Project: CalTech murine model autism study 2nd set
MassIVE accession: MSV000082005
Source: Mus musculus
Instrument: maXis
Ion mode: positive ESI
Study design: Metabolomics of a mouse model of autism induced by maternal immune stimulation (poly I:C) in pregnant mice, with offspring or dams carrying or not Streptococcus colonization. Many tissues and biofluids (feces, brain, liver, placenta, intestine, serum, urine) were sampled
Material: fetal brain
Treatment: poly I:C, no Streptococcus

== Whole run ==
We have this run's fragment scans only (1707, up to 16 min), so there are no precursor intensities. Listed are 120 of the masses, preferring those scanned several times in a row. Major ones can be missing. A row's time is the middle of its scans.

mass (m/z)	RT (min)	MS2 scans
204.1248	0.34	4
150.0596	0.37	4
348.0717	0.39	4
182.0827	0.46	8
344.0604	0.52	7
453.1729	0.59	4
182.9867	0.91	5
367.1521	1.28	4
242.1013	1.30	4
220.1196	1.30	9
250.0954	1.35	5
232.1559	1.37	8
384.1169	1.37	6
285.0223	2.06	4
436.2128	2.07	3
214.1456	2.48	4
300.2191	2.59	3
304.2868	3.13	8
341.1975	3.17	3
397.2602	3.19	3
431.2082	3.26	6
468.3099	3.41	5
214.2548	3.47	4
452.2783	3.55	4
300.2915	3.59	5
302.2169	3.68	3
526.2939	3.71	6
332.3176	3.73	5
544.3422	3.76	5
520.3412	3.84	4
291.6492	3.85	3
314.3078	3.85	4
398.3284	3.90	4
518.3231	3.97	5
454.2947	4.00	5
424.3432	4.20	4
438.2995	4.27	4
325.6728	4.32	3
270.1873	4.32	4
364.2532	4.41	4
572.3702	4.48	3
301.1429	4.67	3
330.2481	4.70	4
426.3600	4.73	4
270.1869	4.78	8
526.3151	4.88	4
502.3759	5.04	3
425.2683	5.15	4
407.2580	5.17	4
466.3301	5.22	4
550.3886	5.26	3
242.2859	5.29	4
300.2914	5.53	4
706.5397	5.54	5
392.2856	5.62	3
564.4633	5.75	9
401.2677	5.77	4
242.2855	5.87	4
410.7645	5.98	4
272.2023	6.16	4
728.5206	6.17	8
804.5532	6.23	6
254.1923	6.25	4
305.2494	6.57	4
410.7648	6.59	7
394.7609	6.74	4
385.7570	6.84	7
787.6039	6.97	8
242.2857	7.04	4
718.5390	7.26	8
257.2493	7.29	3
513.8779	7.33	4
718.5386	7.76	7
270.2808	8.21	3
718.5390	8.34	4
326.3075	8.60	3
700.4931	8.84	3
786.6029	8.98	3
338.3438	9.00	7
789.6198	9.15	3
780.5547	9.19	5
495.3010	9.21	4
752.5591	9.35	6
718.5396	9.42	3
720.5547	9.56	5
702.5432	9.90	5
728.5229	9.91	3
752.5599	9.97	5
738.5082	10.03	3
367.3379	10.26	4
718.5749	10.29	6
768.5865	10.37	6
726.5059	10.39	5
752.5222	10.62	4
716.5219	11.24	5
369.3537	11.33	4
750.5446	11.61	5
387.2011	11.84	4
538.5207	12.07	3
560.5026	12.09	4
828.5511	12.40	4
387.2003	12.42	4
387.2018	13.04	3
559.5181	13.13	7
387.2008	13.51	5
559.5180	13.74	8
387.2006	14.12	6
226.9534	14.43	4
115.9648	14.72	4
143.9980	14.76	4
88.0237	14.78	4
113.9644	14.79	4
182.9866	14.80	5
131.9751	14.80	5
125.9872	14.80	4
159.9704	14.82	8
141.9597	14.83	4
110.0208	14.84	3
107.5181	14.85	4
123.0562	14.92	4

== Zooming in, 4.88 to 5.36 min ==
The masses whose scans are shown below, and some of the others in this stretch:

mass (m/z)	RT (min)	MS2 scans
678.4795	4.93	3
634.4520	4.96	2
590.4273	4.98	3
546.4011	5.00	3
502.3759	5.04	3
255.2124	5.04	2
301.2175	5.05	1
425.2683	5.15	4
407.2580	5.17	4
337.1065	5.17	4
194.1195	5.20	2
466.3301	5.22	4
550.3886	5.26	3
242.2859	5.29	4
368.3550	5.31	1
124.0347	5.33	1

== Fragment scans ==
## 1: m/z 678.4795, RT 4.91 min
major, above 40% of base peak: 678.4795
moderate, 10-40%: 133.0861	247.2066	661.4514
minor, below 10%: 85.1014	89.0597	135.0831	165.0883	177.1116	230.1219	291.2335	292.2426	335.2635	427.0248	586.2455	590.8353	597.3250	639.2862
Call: Best ion formula, uncertain: C35H68NO11+.
Peak assignments:
- 85.1014 C6H13+
- 89.0597 C4H9O2+
- 133.0861 C6H13O3+
- 177.1116 C8H17O4+
- 247.2066 C17H27O+
- 291.2335 C19H31O2+
- 661.4514 C35H65O11+ loss of NH3
- 678.4795 C35H68NO11+ (precursor)

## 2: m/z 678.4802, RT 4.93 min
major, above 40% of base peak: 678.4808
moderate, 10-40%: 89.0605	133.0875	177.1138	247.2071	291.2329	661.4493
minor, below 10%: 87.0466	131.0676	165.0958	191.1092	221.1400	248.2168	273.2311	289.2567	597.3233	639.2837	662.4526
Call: The ion is C35H68NO11+.
Peak assignments:
- 89.0605 C4H9O2+
- 133.0875 C6H13O3+
- 177.1138 C8H17O4+
- 191.1092 C12H15O2+
- 221.1400 C10H21O5+
- 247.2071 C17H27O+
- 289.2567 C20H33O+
- 291.2329 C19H31O2+
- 662.4526 C34H64NO11+ loss of CH4
- 678.4808 C35H68NO11+ (precursor)

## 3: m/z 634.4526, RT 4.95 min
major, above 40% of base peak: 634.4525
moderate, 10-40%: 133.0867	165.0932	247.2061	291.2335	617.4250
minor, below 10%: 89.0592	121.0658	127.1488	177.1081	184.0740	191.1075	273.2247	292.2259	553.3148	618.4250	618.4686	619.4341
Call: Nonoxynol-9, CCCCCCCCCc1ccc(OCCOCCOCCOCCOCCOCCOCCOCCOCCO)cc1 or a close isomer (C33H60O10, [M+NH4]+). Likely class: Phenol ethers.
Peak assignments:
- 89.0592 C4H9O2+
- 121.0658 C8H9O+
- 127.1488 C9H19+
- 133.0867 C6H13O3+
- 165.0932 C10H13O2+
- 191.1075 C12H15O2+
- 247.2061 C17H27O+
- 273.2247 C19H29O+
- 291.2335 C19H31O2+
- 617.4250 C33H61O10+ loss of NH3
- 618.4250 C32H60NO10+ loss of CH4
- 634.4525 C33H64NO10+ (precursor)
Chance of each structure for C33H60O10 [M+NH4]+:
- Nonoxynol-9, CCCCCCCCCc1ccc(OCCOCCOCCOCCOCCOCCOCCOCCOCCO)cc1: 0.50
- CCC(C)CCC(CC)c1ccc(OCCOCCOCCOCCOCCOCCOCCOCCOCCO)cc1: 0.07
- CCC(C)CC(C)(CC)c1ccc(OCCOCCOCCOCCOCCOCCOCCOCCOCCO)cc1: 0.06
- CCCCCCC(C)(C)c1ccc(OCCOCCOCCOCCOCCOCCOCCOCCOCCO)cc1: 0.05
- not listed: 0.32

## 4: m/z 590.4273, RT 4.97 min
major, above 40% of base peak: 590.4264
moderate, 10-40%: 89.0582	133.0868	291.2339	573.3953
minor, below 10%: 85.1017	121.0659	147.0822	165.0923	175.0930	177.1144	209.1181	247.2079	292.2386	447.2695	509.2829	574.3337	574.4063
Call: C31H60NO9+; most likely C31H56O9 as [M+NH4]+. No structure assigned.
Peak assignments:
- 85.1017 C6H13+
- 121.0659 C8H9O+
- 147.0822 C10H11O+
- 165.0923 C10H13O2+
- 209.1181 C12H17O3+
- 247.2079 C17H27O+
- 291.2339 C19H31O2+
- 590.4264 C31H60NO9+ (precursor)
Chance of each structure for C31H56O9 [M+NH4]+:
- CCCCCCC(C)(C)c1ccc(OCCOCCOCCOCCOCCOCCOCCOCCO)cc1: 0.19
- CCCCCCCCCc1ccc(OCCOCCOCCOCCOCCOCCOCCOCCO)cc1: 0.18
- not listed: 0.63

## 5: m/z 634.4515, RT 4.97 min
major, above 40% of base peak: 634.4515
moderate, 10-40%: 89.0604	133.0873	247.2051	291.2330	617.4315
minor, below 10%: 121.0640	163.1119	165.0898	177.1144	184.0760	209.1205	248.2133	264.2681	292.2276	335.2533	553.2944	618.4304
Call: The ion is C33H64NO10+.
Peak assignments:
- 89.0604 C4H9O2+
- 133.0873 C6H13O3+
- 163.1119 C11H15O+
- 177.1144 C8H17O4+
- 184.0760 C12H10NO+
- 247.2051 C17H27O+
- 264.2681 C18H34N+
- 291.2330 C19H31O2+
- 292.2276 C18H30NO2+
- 617.4315 C33H61O10+ loss of NH3
- 618.4304 C32H60NO10+ loss of CH4
- 634.4515 C33H64NO10+ (precursor)

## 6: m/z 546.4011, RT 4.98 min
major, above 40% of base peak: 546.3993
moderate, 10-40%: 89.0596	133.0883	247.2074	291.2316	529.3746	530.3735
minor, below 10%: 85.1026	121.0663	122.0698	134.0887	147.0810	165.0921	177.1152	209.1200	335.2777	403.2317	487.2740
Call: The ion is C29H56NO8+.
Peak assignments:
- 85.1026 C6H13+
- 121.0663 C8H9O+
- 147.0810 C10H11O+
- 165.0921 C10H13O2+
- 209.1200 C12H17O3+
- 247.2074 C17H27O+
- 291.2316 C19H31O2+
- 403.2317 C20H35O8+
- 529.3746 C29H53O8+ loss of NH3
- 530.3735 C28H52NO8+ loss of CH4
- 546.3993 C29H56NO8+ (precursor)

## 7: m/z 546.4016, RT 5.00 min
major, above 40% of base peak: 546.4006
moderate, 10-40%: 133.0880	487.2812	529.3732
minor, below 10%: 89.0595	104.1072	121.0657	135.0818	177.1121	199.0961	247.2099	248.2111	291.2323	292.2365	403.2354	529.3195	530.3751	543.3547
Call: The ion is C29H56NO8+.
Peak assignments:
- 121.0657 C8H9O+
- 135.0818 C9H11O+
- 199.0961 C10H15O4+
- 291.2323 C19H31O2+
- 403.2354 C20H35O8+
- 529.3732 C29H53O8+ loss of NH3
- 546.4006 C29H56NO8+ (precursor)

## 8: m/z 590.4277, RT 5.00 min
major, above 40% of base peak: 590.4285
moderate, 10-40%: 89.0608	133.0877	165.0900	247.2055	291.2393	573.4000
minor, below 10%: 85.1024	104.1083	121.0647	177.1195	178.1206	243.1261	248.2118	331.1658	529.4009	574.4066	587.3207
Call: [M+NH4]+ of C31H56O9; best candidate, uncertain: CCCCCCCCCc1ccc(OCCOCCOCCOCCOCCOCCOCCOCCO)cc1.
Peak assignments:
- 85.1024 C6H13+
- 121.0647 C8H9O+
- 243.1261 C12H19O5+
- 247.2055 C17H27O+
- 573.4000 C31H57O9+ loss of NH3
- 590.4285 C31H60NO9+ (precursor)
Chance of each structure for C31H56O9 [M+NH4]+:
- CCCCCCCCCc1ccc(OCCOCCOCCOCCOCCOCCOCCOCCO)cc1: 0.68
- not listed: 0.32

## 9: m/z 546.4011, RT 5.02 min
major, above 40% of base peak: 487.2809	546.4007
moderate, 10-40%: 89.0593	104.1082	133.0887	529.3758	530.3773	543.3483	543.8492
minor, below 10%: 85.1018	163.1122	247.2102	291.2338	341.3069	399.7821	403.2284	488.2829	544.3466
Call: The ion is C29H56NO8+. A better scan would help confirm this.
Peak assignments:
- 85.1018 C6H13+
- 163.1122 C11H15O+
- 291.2338 C19H31O2+
- 341.3069 C21H41O3+
- 529.3758 C29H53O8+ loss of NH3
- 546.4007 C29H56NO8+ (precursor)

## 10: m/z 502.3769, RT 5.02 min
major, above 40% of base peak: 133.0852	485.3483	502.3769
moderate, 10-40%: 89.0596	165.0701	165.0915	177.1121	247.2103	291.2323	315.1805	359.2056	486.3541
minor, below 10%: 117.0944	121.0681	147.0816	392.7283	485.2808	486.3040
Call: Best ion formula, uncertain: C27H52NO7+.
Peak assignments:
- 147.0816 C10H11O+
- 165.0701 C13H9+
- 165.0915 C10H13O2+
- 315.1805 C16H27O6+
- 359.2056 C18H31O7+
- 485.3483 C27H49O7+ loss of NH3
- 502.3769 C27H52NO7+ (precursor)
Chance of each structure for C27H48O7 [M+NH4]+:
- CCCCCCCCCc1ccc(OCCOCCOCCOCCOCCOCCO)cc1: 0.39
- CCCCCCCCCc1ccccc1OCCOCCOCCOCCOCCOCCO: 0.08
- not listed: 0.53

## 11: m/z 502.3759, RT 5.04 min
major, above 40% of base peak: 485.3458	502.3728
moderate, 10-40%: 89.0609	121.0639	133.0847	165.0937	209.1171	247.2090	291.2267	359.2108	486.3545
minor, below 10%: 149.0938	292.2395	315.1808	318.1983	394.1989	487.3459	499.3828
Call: C27H52NO7+; most likely C27H48O7 as [M+NH4]+. No structure assigned. A better scan would help confirm this.
Peak assignments:
- 209.1171 C12H17O3+
- 247.2090 C17H27O+
- 315.1808 C16H27O6+
- 359.2108 C18H31O7+
- 485.3458 C27H49O7+ loss of NH3
- 502.3728 C27H52NO7+ (precursor)
Chance of each structure for C27H48O7 [M+NH4]+:
- CCCCCCC(C)(C)c1ccc(OCCOCCOCCOCCOCCOCCO)cc1: 0.11
- CCCCCCCCCc1ccc(OCCOCCOCCOCCOCCOCCO)cc1: 0.10
- not listed: 0.79

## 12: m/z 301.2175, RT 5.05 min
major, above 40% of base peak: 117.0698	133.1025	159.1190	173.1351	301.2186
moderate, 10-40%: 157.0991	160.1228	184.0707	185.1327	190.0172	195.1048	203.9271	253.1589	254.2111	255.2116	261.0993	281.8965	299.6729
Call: Mass differences fit CH2O2 to 255.2116. Formula candidates: C20H29O2+ 0.79. If C20H29O2+: peaks explained: 255.2116 C19H27+, 253.1589 C18H21O+, 185.1327 C14H17+, 173.1351 C13H17+, 159.1190 C12H15+, 133.1025 C10H13+, 117.0698 C9H9+.

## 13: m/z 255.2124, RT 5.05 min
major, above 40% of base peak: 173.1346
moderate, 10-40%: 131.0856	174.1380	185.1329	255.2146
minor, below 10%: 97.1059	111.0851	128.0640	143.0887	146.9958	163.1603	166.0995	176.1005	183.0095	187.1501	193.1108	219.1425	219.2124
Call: The ion is C19H27+. A better scan would help confirm this.
Peak assignments:
- 131.0856 C10H11+
- 173.1346 C13H17+ loss of C6H10
- 185.1329 C14H17+ loss of C5H10
- 187.1501 C14H19+ loss of C5H8
- 255.2146 C19H27+ (precursor)
Chance of each structure:
- 18-Norabieta-8,11,13-trien-4-ol, CC(C)c1ccc2c(c1)CCC1C(C)(O)CCCC21C as [M+H-H2O]+: 0.28
- CC1=CCCC2(C)c3ccc(C(C)C)cc3CCC12 as [M+H]+ (in silico): 0.05
- CC1=CCC2(C)c3ccc(C(C)C)cc3CCC2C1 as [M+H]+: 0.03
- not listed: 0.64

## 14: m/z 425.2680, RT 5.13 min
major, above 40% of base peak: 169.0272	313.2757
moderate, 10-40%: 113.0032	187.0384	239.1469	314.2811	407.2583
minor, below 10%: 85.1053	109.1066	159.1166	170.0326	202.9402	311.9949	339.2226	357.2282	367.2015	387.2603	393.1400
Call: [M+H]+ of C20H41O7P; a weak lead is CCCCCCCCCCCCCCCC(=O)OCC(O)COP(=O)(O)OC or something close to it.
Peak assignments:
- 159.1166 C12H15+
- 169.0272 C4H10O5P+
- 313.2757 C19H37O3+
- 407.2583 C20H40O6P+ loss of H2O
Chance of each structure for C20H41O7P [M+H]+:
- CCCCCCCCCCCCCCCC(=O)OCC(O)COP(=O)(O)OC: 0.41
- CCCCCCCCCCCCCCCC(=O)OC(CO)COP(=O)(O)OC (in silico): 0.04
- not listed: 0.55

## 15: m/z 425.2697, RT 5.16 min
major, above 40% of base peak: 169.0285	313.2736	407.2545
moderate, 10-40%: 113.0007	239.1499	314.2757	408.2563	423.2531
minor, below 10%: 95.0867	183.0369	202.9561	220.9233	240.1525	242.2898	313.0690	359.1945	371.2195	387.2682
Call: [M+H]+ of C20H41O7P; a weak lead is CCCCCCCCCCCCCCCC(=O)OCC(O)COP(=O)(O)OC or something close to it. Likely class: Glycerophospholipids.
Peak assignments:
- 95.0867 C7H11+
- 113.0007 CH6O4P+
- 313.2736 C19H37O3+
- 371.2195 C16H36O7P+ loss of C4H6
- 407.2545 C20H40O6P+ loss of H2O
Chance of each structure for C20H41O7P [M+H]+:
- CCCCCCCCCCCCCCCC(=O)OCC(O)COP(=O)(O)OC: 0.42
- CCCCCCCCCCCCCCCC(=O)OC(CO)COP(=O)(O)OC (in silico): 0.04
- not listed: 0.54

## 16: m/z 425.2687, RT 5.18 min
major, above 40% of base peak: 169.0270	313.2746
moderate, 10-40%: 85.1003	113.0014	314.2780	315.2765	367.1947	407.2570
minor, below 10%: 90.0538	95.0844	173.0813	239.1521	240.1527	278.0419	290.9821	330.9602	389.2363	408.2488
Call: [M+H]+ of C20H41O7P; a weak lead is CCCCCCCCCCCCCCCC(=O)OCC(O)COP(=O)(O)OC or something close to it. Likely class: Glycerophospholipids.
Peak assignments:
- 85.1003 C6H13+
- 113.0014 CH6O4P+
- 169.0270 C4H10O5P+
- 173.0813 C8H13O4+
- 313.2746 C19H37O3+
- 407.2570 C20H40O6P+ loss of H2O
Chance of each structure for C20H41O7P [M+H]+:
- CCCCCCCCCCCCCCCC(=O)OCC(O)COP(=O)(O)OC: 0.41
- CCCCCCCCCCCCCCCC(=O)OC(CO)COP(=O)(O)OC (in silico): 0.04
- not listed: 0.55

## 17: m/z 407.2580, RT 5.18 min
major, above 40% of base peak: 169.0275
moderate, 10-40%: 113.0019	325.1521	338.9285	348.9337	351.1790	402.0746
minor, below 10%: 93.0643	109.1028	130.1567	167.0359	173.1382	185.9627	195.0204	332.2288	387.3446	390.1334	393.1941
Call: Appears at about the same time as scan 14, and the two masses fit one molecule, C20H41O7P, as [M+H]+ there and [M+H-H2O]+ here. That would make the ion C20H40O6P+.
Peak assignments:
- 109.1028 C8H13+
- 113.0019 CH6O4P+
- 169.0275 C4H10O5P+

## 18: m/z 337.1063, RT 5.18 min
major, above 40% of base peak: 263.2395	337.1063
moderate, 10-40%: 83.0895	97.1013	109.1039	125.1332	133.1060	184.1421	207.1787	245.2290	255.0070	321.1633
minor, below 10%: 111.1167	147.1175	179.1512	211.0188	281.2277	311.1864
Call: By mass alone: 125.1332 C9H17+, 111.1167 C8H15+, 97.1013 C7H13+.

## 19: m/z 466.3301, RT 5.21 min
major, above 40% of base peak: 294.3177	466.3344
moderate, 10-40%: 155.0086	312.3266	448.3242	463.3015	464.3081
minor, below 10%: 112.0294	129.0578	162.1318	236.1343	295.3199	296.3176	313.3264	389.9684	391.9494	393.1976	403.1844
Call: The ion is C23H49NO6P+.

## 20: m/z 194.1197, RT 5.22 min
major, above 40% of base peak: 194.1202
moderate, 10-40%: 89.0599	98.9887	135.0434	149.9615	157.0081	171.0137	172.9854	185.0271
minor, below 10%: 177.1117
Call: Best ion formula, uncertain: C11H16NO2+. A better scan would help confirm this.

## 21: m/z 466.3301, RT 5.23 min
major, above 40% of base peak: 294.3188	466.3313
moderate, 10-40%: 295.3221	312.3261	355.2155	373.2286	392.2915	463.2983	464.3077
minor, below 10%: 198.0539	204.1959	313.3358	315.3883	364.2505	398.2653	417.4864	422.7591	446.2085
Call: Best ion formula, uncertain: C23H49NO6P+. Likely class: Glycerophospholipids.
Peak assignments:
- 198.0539 C5H13NO5P+
- 204.1959 C11H26NO2+
- 294.3188 C20H40N+
- 312.3261 C20H42NO+
- 392.2915 C20H43NO4P+ loss of C3H6O2
- 466.3313 C23H49NO6P+ (precursor)

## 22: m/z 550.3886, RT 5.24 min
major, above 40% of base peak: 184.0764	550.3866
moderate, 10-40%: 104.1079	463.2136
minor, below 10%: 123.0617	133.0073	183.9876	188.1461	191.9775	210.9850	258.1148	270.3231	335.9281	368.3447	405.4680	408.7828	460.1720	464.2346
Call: LPC 20:1, C28H56NO7P, [M+H]+; lysophosphatidylcholine by its class-specific fragments.
Peak assignments:
- 104.1079 C5H14NO+
- 184.0764 C12H10NO+
- 188.1461 C13H18N+
- 550.3866 C28H57NO7P+ (precursor)

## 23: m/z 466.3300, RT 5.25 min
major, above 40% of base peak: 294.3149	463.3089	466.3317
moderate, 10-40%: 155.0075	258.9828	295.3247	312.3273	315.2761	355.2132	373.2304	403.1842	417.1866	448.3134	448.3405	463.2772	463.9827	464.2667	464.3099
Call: The ion is C23H49NO6P+. A better scan would help confirm this.

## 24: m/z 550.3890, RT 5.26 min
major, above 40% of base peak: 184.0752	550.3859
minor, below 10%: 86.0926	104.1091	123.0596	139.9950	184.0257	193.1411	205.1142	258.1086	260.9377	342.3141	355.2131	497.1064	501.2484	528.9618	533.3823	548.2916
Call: [M+H]+ of LPC 20:1, C28H56NO7P (rule-based lipid annotation).
Peak assignments:
- 104.1091 C5H14NO+
- 550.3859 C28H57NO7P+ (precursor)

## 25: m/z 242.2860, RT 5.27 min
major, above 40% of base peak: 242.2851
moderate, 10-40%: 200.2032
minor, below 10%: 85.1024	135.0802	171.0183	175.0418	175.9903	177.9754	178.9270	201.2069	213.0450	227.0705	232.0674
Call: Best ion formula, uncertain: C16H36N+. A better scan would help confirm this.

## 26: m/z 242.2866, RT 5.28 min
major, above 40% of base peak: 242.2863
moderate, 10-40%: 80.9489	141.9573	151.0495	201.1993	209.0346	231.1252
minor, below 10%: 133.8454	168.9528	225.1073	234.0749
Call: Best ion formula, uncertain: C16H36N+. A better scan would help confirm this.

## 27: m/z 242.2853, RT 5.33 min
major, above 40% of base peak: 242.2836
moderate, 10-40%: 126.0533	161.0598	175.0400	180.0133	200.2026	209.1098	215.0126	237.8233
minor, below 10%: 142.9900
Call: Best ion formula, uncertain: C16H36N+. Some main peaks are unassigned, so the spectrum may be mixed.

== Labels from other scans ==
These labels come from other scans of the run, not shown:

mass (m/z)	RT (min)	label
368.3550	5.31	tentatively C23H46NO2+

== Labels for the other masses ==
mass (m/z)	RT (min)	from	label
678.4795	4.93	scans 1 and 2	tentatively C35H68NO11+, in a PEG-type series, so probably a contaminant
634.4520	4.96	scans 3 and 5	Nonoxynol-9 or an isomer, C33H60O10 [M+NH4]+, usually a lab contaminant
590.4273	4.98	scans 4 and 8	tentatively CCCCCCCCCc1ccc(OCCOCCOCCOCCOCCOCCOCCOCCO)cc1, C31H56O9 [M+NH4]+, usually a lab contaminant
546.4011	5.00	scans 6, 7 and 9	C29H56NO8+, in a PEG-type series, so probably a contaminant
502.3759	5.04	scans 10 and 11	probably C27H48O7 [M+NH4]+, in a PEG-type series, so probably a contaminant
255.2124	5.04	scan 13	probably C19H27+
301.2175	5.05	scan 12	unassigned
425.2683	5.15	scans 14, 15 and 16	tentatively CCCCCCCCCCCCCCCC(=O)OCC(O)COP(=O)(O)OC or an isomer, C20H41O7P [M+H]+
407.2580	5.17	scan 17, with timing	probably [M+H-H2O]+ of the molecule that gives 425.2683 (tentatively CCCCCCCCCCCCCCCC(=O)OCC(O)COP(=O)(O)OC or an isomer)
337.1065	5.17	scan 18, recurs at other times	unassigned (perhaps background, or a peak's tail)
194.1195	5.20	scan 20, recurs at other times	tentatively C11H16NO2+ (perhaps background, or a peak's tail)
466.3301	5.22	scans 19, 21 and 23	probably C23H49NO6P+
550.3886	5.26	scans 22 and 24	LPC 20:1, C28H56NO7P [M+H]+
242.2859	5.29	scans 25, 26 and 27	tentatively C16H36N+
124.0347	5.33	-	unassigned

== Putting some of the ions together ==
- At 5.15 min, 2 masses probably come from one molecule, tentatively CCCCCCCCCCCCCCCC(=O)OCC(O)COP(=O)(O)OC or an isomer (C20H41O7P): 425.2683 [M+H]+ and 407.2580 [M+H-H2O]+.